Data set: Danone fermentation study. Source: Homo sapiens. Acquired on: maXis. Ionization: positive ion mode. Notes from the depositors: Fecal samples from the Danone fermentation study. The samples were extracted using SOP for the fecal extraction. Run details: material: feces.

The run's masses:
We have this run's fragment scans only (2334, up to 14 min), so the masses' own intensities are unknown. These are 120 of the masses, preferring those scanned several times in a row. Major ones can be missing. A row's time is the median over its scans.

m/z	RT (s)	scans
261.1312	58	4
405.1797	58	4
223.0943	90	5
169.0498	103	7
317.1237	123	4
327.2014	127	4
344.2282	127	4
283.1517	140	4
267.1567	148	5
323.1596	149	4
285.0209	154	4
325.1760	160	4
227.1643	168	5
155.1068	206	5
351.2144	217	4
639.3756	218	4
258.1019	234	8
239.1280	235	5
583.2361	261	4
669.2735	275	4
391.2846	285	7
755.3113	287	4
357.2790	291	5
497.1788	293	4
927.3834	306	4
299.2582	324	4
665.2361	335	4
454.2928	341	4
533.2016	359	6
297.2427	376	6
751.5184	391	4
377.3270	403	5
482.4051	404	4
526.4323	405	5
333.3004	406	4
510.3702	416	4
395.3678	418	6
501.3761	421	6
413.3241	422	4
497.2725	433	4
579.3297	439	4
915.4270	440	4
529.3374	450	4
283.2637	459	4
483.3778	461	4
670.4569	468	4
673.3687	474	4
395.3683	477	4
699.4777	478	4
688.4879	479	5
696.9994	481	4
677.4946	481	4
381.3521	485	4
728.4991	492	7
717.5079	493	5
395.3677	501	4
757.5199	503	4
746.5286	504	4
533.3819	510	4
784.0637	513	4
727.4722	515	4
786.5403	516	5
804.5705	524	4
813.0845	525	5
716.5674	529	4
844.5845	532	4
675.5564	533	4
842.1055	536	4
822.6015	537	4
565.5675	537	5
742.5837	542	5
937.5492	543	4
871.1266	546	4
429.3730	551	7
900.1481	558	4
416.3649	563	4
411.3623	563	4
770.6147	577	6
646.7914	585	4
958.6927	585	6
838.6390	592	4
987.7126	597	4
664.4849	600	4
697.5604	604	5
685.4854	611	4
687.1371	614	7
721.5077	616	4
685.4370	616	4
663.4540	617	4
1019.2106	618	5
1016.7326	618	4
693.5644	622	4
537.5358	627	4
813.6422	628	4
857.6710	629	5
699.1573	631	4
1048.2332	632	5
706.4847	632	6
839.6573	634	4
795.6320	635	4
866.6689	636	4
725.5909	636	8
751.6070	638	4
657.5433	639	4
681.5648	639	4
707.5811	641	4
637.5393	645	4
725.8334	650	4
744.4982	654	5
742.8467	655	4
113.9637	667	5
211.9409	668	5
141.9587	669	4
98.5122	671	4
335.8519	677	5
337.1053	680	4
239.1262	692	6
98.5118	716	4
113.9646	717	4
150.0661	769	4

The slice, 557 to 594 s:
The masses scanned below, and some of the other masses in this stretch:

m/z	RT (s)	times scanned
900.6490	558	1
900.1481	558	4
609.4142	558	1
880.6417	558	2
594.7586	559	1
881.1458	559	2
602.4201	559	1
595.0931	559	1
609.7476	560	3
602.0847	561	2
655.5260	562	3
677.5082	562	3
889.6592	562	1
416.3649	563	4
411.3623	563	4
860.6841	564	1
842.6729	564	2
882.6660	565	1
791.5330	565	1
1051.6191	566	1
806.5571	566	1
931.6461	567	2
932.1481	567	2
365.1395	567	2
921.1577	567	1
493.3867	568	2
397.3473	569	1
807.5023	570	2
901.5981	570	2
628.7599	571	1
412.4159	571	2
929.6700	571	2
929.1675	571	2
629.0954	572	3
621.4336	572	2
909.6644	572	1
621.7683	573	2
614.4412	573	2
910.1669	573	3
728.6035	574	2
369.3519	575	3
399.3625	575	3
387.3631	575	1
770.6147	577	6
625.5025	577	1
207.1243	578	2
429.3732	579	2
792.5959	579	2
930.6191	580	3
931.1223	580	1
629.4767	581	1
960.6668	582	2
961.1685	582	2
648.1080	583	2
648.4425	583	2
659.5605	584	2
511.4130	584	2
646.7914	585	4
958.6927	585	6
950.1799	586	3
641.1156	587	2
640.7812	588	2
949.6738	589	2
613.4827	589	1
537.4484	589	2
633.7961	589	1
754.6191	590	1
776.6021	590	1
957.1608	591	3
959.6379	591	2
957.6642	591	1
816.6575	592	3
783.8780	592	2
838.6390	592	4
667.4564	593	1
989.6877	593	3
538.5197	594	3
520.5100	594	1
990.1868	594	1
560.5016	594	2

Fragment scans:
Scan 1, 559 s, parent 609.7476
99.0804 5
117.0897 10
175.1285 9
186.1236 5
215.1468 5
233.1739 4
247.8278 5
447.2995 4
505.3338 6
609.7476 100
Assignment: Small ions: 99.0804 C6H11O+. No formula scored well. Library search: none.

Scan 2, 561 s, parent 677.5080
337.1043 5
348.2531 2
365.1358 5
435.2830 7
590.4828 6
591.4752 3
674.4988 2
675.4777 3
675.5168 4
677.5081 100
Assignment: Ion formula probably C37H70N2NaO7+. A better scan would help confirm this.

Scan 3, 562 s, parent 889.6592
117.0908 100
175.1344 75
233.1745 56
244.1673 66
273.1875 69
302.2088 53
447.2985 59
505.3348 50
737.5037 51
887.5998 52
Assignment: No formula scored well. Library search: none.

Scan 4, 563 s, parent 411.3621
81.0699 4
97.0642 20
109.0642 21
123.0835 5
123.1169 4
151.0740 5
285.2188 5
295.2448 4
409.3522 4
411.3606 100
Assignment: Ion formula probably C29H47O+. A better scan would help confirm this.

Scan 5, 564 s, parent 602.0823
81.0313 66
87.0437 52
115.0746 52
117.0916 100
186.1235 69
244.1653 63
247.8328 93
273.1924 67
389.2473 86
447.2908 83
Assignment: Small ions: 117.0916 C6H13O2+, 87.0437 C4H7O2+. No formula scored well. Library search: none.

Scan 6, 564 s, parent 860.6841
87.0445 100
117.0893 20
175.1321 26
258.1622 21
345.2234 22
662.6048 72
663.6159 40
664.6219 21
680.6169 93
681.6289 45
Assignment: Small ions: 87.0445 C4H7O2+. No formula scored well. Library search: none.

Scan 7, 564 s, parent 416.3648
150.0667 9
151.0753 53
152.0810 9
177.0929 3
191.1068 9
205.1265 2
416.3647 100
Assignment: Candidate ion formulas, none certain: C24H51NO2P+ 0.11. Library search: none.

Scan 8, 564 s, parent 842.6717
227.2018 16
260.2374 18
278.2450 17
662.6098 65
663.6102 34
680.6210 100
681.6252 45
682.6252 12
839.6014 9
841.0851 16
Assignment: Ion C48H92NO10+, likely [M+H]+ of C48H91NO10; structure open. Confidence 0.80.
Annotated peaks: m/z 227.2018 C14H27O2+; m/z 260.2374 C18H30N+; m/z 662.6098 C42H80NO4+; m/z 663.6102 C46H79O2+; m/z 680.6210 C42H82NO5+

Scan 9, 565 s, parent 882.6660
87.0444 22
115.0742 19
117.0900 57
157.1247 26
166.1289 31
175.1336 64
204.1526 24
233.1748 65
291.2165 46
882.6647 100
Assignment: Small ions: 87.0444 C4H7O2+. No formula scored well. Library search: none.

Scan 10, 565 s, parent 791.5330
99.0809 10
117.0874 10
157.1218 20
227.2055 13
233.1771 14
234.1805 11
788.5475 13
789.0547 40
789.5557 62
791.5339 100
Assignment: Small ions: 99.0809 C6H11O+. No formula scored well. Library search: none.

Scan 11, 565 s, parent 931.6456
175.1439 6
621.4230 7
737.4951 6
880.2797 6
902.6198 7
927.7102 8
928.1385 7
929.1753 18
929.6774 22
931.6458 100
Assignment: No formula scored well. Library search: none.

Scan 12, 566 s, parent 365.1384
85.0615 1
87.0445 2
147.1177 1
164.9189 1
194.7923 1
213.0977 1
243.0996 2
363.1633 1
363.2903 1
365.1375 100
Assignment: Small ions: 147.1177 C11H15+, 87.0445 C4H7O2+. No formula scored well. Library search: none.

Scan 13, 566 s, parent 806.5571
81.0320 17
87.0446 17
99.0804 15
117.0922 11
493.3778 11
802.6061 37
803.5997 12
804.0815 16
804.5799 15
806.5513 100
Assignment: Small ions: 99.0804 C6H11O+, 87.0446 C4H7O2+. No formula scored well. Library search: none.

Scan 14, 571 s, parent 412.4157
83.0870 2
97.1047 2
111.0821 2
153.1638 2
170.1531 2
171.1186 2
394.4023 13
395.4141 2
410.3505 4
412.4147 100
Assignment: Ion formula probably C26H54NO2+.

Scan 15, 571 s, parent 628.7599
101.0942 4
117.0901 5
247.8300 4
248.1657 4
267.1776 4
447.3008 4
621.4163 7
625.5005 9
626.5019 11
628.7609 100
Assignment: Reads as inorganic or metal-containing ion. A better scan would help confirm this. Confidence 0.68.

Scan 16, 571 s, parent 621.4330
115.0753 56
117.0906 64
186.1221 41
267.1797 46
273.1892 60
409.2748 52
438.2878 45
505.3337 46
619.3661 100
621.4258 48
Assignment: Small ions: 115.0753 C6H11O2+. No formula scored well. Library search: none.

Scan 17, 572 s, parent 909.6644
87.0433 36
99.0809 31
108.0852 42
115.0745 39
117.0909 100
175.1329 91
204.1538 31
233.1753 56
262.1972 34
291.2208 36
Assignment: Small ions: 117.0909 C6H13O2+, 99.0809 C6H11O+. No formula scored well. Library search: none.

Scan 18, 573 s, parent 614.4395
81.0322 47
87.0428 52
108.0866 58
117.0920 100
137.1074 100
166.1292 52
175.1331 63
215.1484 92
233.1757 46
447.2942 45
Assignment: Small ions: 137.1074 C8H13N2+. No formula scored well. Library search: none.

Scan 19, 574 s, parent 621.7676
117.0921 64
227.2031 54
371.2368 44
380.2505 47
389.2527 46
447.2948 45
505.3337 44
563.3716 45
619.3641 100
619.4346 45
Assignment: No formula scored well. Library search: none.

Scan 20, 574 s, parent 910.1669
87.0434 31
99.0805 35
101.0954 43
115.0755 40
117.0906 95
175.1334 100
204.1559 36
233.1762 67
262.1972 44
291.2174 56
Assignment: Small ions: 115.0755 C6H11O2+, 99.0805 C6H11O+, 87.0434 C4H7O2+. No formula scored well. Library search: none.

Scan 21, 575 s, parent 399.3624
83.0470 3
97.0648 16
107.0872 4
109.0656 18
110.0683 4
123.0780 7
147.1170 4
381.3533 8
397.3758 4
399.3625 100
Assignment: Ion C28H47O+, likely [M+H]+ of C28H46O; structure open.

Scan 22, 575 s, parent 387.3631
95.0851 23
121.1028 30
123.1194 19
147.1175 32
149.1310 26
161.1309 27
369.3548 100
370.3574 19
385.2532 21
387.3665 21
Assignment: Composition C27H47O+; not identified further.

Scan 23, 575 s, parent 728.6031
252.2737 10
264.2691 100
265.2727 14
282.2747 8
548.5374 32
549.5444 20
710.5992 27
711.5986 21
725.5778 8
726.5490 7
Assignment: hexosylceramide; HexCer 18:1;O2/18:0; C42H81NO8; [M+H]+.
Annotated peaks: m/z 264.2691 C18H34N+

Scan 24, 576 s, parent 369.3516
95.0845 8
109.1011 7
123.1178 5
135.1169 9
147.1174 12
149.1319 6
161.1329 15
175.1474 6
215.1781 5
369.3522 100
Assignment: Composition C27H45+; not identified further. Confidence 1.00.
Annotated peaks: m/z 109.1011 C8H13+; m/z 123.1178 C9H15+; m/z 135.1169 C10H15+; m/z 147.1174 C11H15+; m/z 149.1319 C11H17+; m/z 161.1329 C12H17+; m/z 175.1474 C13H19+; m/z 369.3522 C27H45+ precursor

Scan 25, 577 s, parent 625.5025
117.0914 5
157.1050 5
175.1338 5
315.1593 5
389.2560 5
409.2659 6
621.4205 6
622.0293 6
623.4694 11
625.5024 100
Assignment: Small ions: 117.0914 C6H13O2+. No formula scored well. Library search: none.

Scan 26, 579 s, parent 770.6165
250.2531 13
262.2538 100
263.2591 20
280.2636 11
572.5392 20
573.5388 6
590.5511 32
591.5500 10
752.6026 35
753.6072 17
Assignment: Lipid HexCer 38:2;O3 (C44H83NO9, [M+H]+); chains and positions are not fixed. Confidence 0.98.
Annotated peaks: m/z 250.2531 C17H32N+; m/z 262.2538 C18H32N+; m/z 280.2636 C18H34NO+; m/z 572.5392 C38H70NO2+; m/z 573.5388 C42H69+; m/z 590.5511 C38H72NO3+; m/z 591.5500 C42H71O+; m/z 752.6026 C44H82NO8+

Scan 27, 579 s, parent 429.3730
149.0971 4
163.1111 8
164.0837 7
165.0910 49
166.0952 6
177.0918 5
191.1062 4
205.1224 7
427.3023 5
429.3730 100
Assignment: Ion C29H49O2+, likely [M+H]+ of C29H48O2; structure open. Confidence 0.73. Class: Prenol lipids.
Annotated peaks: m/z 149.0971 C10H13O+; m/z 163.1111 C11H15O+; m/z 164.0837 C10H12O2+•; m/z 165.0910 C10H13O2+; m/z 177.0918 C11H13O2+; m/z 191.1062 C12H15O2+; m/z 205.1224 C13H17O2+; m/z 429.3730 C29H49O2+ precursor

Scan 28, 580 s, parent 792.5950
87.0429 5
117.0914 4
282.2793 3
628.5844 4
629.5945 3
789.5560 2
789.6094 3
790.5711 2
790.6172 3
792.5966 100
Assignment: Appears at about the same time as scan 26, and together they fit one molecule, C44H83NO9, as [M+H]+ there and [M+Na]+ here. The ion is then C44H83NNaO9+.

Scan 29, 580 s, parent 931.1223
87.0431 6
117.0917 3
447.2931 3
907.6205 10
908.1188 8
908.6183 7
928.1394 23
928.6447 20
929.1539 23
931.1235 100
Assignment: Small ions: 117.0917 C6H13O2+. No formula scored well. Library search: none.

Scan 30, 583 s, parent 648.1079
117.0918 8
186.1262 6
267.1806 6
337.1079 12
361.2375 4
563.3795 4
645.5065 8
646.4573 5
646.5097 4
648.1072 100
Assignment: Small ions: 117.0918 C6H13O2+. No formula scored well. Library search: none.

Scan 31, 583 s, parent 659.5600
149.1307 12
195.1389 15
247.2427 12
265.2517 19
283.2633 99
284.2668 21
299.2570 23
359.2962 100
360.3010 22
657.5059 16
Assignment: Ion C42H75O5+, likely [M+H]+ of C42H74O5; structure open. Confidence 0.85.
Annotated peaks: m/z 195.1389 C12H19O2+; m/z 247.2427 C18H31+; m/z 265.2517 C18H33O+; m/z 283.2633 C18H35O2+; m/z 299.2570 C18H35O3+; m/z 359.2962 C24H39O2+

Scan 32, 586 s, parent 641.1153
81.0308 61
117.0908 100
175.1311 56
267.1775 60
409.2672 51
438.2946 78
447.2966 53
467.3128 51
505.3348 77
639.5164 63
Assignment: Ion formula probably C30H25O16+. A better scan would help confirm this. Much of the strong signal is not assigned to this ion.

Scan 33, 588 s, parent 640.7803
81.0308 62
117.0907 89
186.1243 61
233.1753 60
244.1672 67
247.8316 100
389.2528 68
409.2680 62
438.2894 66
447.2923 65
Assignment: No formula scored well. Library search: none.

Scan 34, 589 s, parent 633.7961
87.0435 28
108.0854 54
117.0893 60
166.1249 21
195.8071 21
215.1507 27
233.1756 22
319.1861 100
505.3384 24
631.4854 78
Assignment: Small ions: 87.0435 C4H7O2+. No formula scored well. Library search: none.

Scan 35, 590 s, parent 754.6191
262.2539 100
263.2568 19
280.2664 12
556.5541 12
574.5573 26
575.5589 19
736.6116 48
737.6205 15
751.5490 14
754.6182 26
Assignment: Ion C44H84NO8+, likely [M+H]+ of C44H83NO8; structure open. Confidence 0.99.
Annotated peaks: m/z 262.2539 C18H32N+; m/z 574.5573 C38H72NO2+; m/z 736.6116 C44H82NO7+; m/z 754.6182 C44H84NO8+ precursor

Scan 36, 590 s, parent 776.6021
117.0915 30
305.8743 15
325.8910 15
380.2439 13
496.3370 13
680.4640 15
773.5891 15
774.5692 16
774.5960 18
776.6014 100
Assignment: Elutes with scan 35, and together they fit one molecule, C44H83NO8, as [M+H]+ there and [M+Na]+ here. So this ion is probably C44H83NNaO8+.

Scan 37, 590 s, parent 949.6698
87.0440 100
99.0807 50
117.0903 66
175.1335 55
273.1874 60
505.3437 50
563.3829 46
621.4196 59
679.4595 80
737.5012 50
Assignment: Small ions: 99.0807 C6H11O+, 87.0440 C4H7O2+. No formula scored well. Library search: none.

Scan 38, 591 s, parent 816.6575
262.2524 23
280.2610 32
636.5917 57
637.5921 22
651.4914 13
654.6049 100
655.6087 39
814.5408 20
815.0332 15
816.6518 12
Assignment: A weak lead: HexCer 40:1;O4, C46H89NO10, [M+H]+. Confidence 0.51.
Annotated peaks: m/z 262.2524 C18H32N+; m/z 636.5917 C40H78NO4+; m/z 654.6049 C40H80NO5+; m/z 816.6518 C46H90NO10+ precursor

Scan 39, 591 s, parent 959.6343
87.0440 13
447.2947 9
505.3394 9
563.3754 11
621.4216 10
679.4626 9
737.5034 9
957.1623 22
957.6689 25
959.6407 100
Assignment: Small ions: 87.0440 C4H7O2+. No formula scored well. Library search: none.

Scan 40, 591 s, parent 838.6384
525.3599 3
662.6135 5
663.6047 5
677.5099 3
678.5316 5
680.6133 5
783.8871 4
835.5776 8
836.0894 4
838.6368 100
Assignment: Comes out with scan 38, and the two masses fit one molecule, C46H89NO10, as [M+H]+ there and [M+Na]+ here. That would make the ion C46H89NNaO10+.

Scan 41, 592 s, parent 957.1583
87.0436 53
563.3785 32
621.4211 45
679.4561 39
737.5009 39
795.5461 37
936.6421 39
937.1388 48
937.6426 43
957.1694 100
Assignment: Small ions: 87.0436 C4H7O2+. No formula scored well. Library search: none.

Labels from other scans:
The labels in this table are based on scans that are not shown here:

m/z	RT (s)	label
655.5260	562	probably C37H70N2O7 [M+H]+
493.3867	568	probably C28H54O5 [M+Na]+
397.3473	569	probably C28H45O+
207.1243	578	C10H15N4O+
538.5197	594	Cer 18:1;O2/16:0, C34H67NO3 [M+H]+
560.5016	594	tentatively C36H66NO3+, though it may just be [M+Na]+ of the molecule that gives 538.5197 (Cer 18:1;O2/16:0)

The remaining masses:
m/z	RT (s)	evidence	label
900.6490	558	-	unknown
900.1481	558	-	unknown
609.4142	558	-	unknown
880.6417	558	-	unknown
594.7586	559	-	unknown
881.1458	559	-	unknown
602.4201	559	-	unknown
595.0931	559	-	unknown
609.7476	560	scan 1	unknown
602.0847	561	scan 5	unknown
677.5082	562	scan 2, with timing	probably [M+Na]+ of the molecule that gives 655.5260 (C37H70N2O7)
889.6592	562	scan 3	unknown
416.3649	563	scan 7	unknown
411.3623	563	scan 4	tentatively C29H47O+
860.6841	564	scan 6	unknown
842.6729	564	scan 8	probably C48H91NO10 [M+H]+
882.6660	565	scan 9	unknown
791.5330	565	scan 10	unknown
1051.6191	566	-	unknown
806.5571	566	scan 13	unknown
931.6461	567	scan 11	unknown
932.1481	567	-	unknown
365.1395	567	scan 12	unknown
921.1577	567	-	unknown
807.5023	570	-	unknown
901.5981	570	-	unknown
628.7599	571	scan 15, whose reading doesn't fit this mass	unknown
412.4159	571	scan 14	tentatively C26H54NO2+
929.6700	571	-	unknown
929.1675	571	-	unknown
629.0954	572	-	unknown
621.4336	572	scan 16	unknown
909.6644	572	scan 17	unknown
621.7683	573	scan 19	unknown
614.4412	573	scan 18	unknown
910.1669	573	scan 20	unknown
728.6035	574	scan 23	HexCer 18:1;O2/18:0, C42H81NO8 [M+H]+
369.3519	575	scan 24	C27H45+
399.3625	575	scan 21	probably C28H46O [M+H]+
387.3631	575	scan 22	probably C27H47O+
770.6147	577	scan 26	HexCer 38:2;O3, C44H83NO9 [M+H]+
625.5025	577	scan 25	unknown
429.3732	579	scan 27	probably C29H48O2 [M+H]+
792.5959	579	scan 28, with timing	probably [M+Na]+ of the molecule that gives 770.6147 (HexCer 38:2;O3)
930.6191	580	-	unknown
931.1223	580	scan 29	unknown
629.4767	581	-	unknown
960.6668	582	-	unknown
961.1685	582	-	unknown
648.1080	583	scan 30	unknown
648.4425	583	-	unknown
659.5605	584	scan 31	probably C42H74O5 [M+H]+
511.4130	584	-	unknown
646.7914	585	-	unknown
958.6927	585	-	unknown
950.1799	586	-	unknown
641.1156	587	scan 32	tentatively C30H25O16+ (the spectrum may be mixed)
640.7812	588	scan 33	unknown
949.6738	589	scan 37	unknown
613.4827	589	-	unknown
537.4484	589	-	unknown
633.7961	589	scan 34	unknown
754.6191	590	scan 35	probably C44H83NO8 [M+H]+
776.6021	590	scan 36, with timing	probably [M+Na]+ of the molecule that gives 754.6191 (C44H83NO8)
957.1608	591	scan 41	unknown
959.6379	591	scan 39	unknown
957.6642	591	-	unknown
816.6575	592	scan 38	tentatively HexCer 40:1;O4, C46H89NO10 [M+H]+
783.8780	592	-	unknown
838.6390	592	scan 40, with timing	probably [M+Na]+ of the molecule that gives 816.6575 (tentatively HexCer 40:1;O4)
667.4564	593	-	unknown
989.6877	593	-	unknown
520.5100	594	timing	probably [M+H-H2O]+ of the molecule that gives 538.5197 (Cer 18:1;O2/16:0)
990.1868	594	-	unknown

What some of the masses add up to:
- At 562 s, 2 masses probably come from one molecule, C37H70N2O7: 655.5260 [M+H]+ and 677.5082 [M+Na]+.
- At 577 s, 2 masses probably come from one molecule, HexCer 38:2;O3 (C44H83NO9): 770.6147 [M+H]+ and 792.5959 [M+Na]+.
- At 590 s, 2 masses probably come from one molecule, C44H83NO8: 754.6191 [M+H]+ and 776.6021 [M+Na]+.
- At 592 s, 2 masses probably come from one molecule, tentatively HexCer 40:1;O4 (C46H89NO10): 816.6575 [M+H]+ and 838.6390 [M+Na]+.
- At 594 s, 2 masses probably come from one molecule, Cer 18:1;O2/16:0 (C34H67NO3): 538.5197 [M+H]+ and 520.5100 [M+H-H2O]+.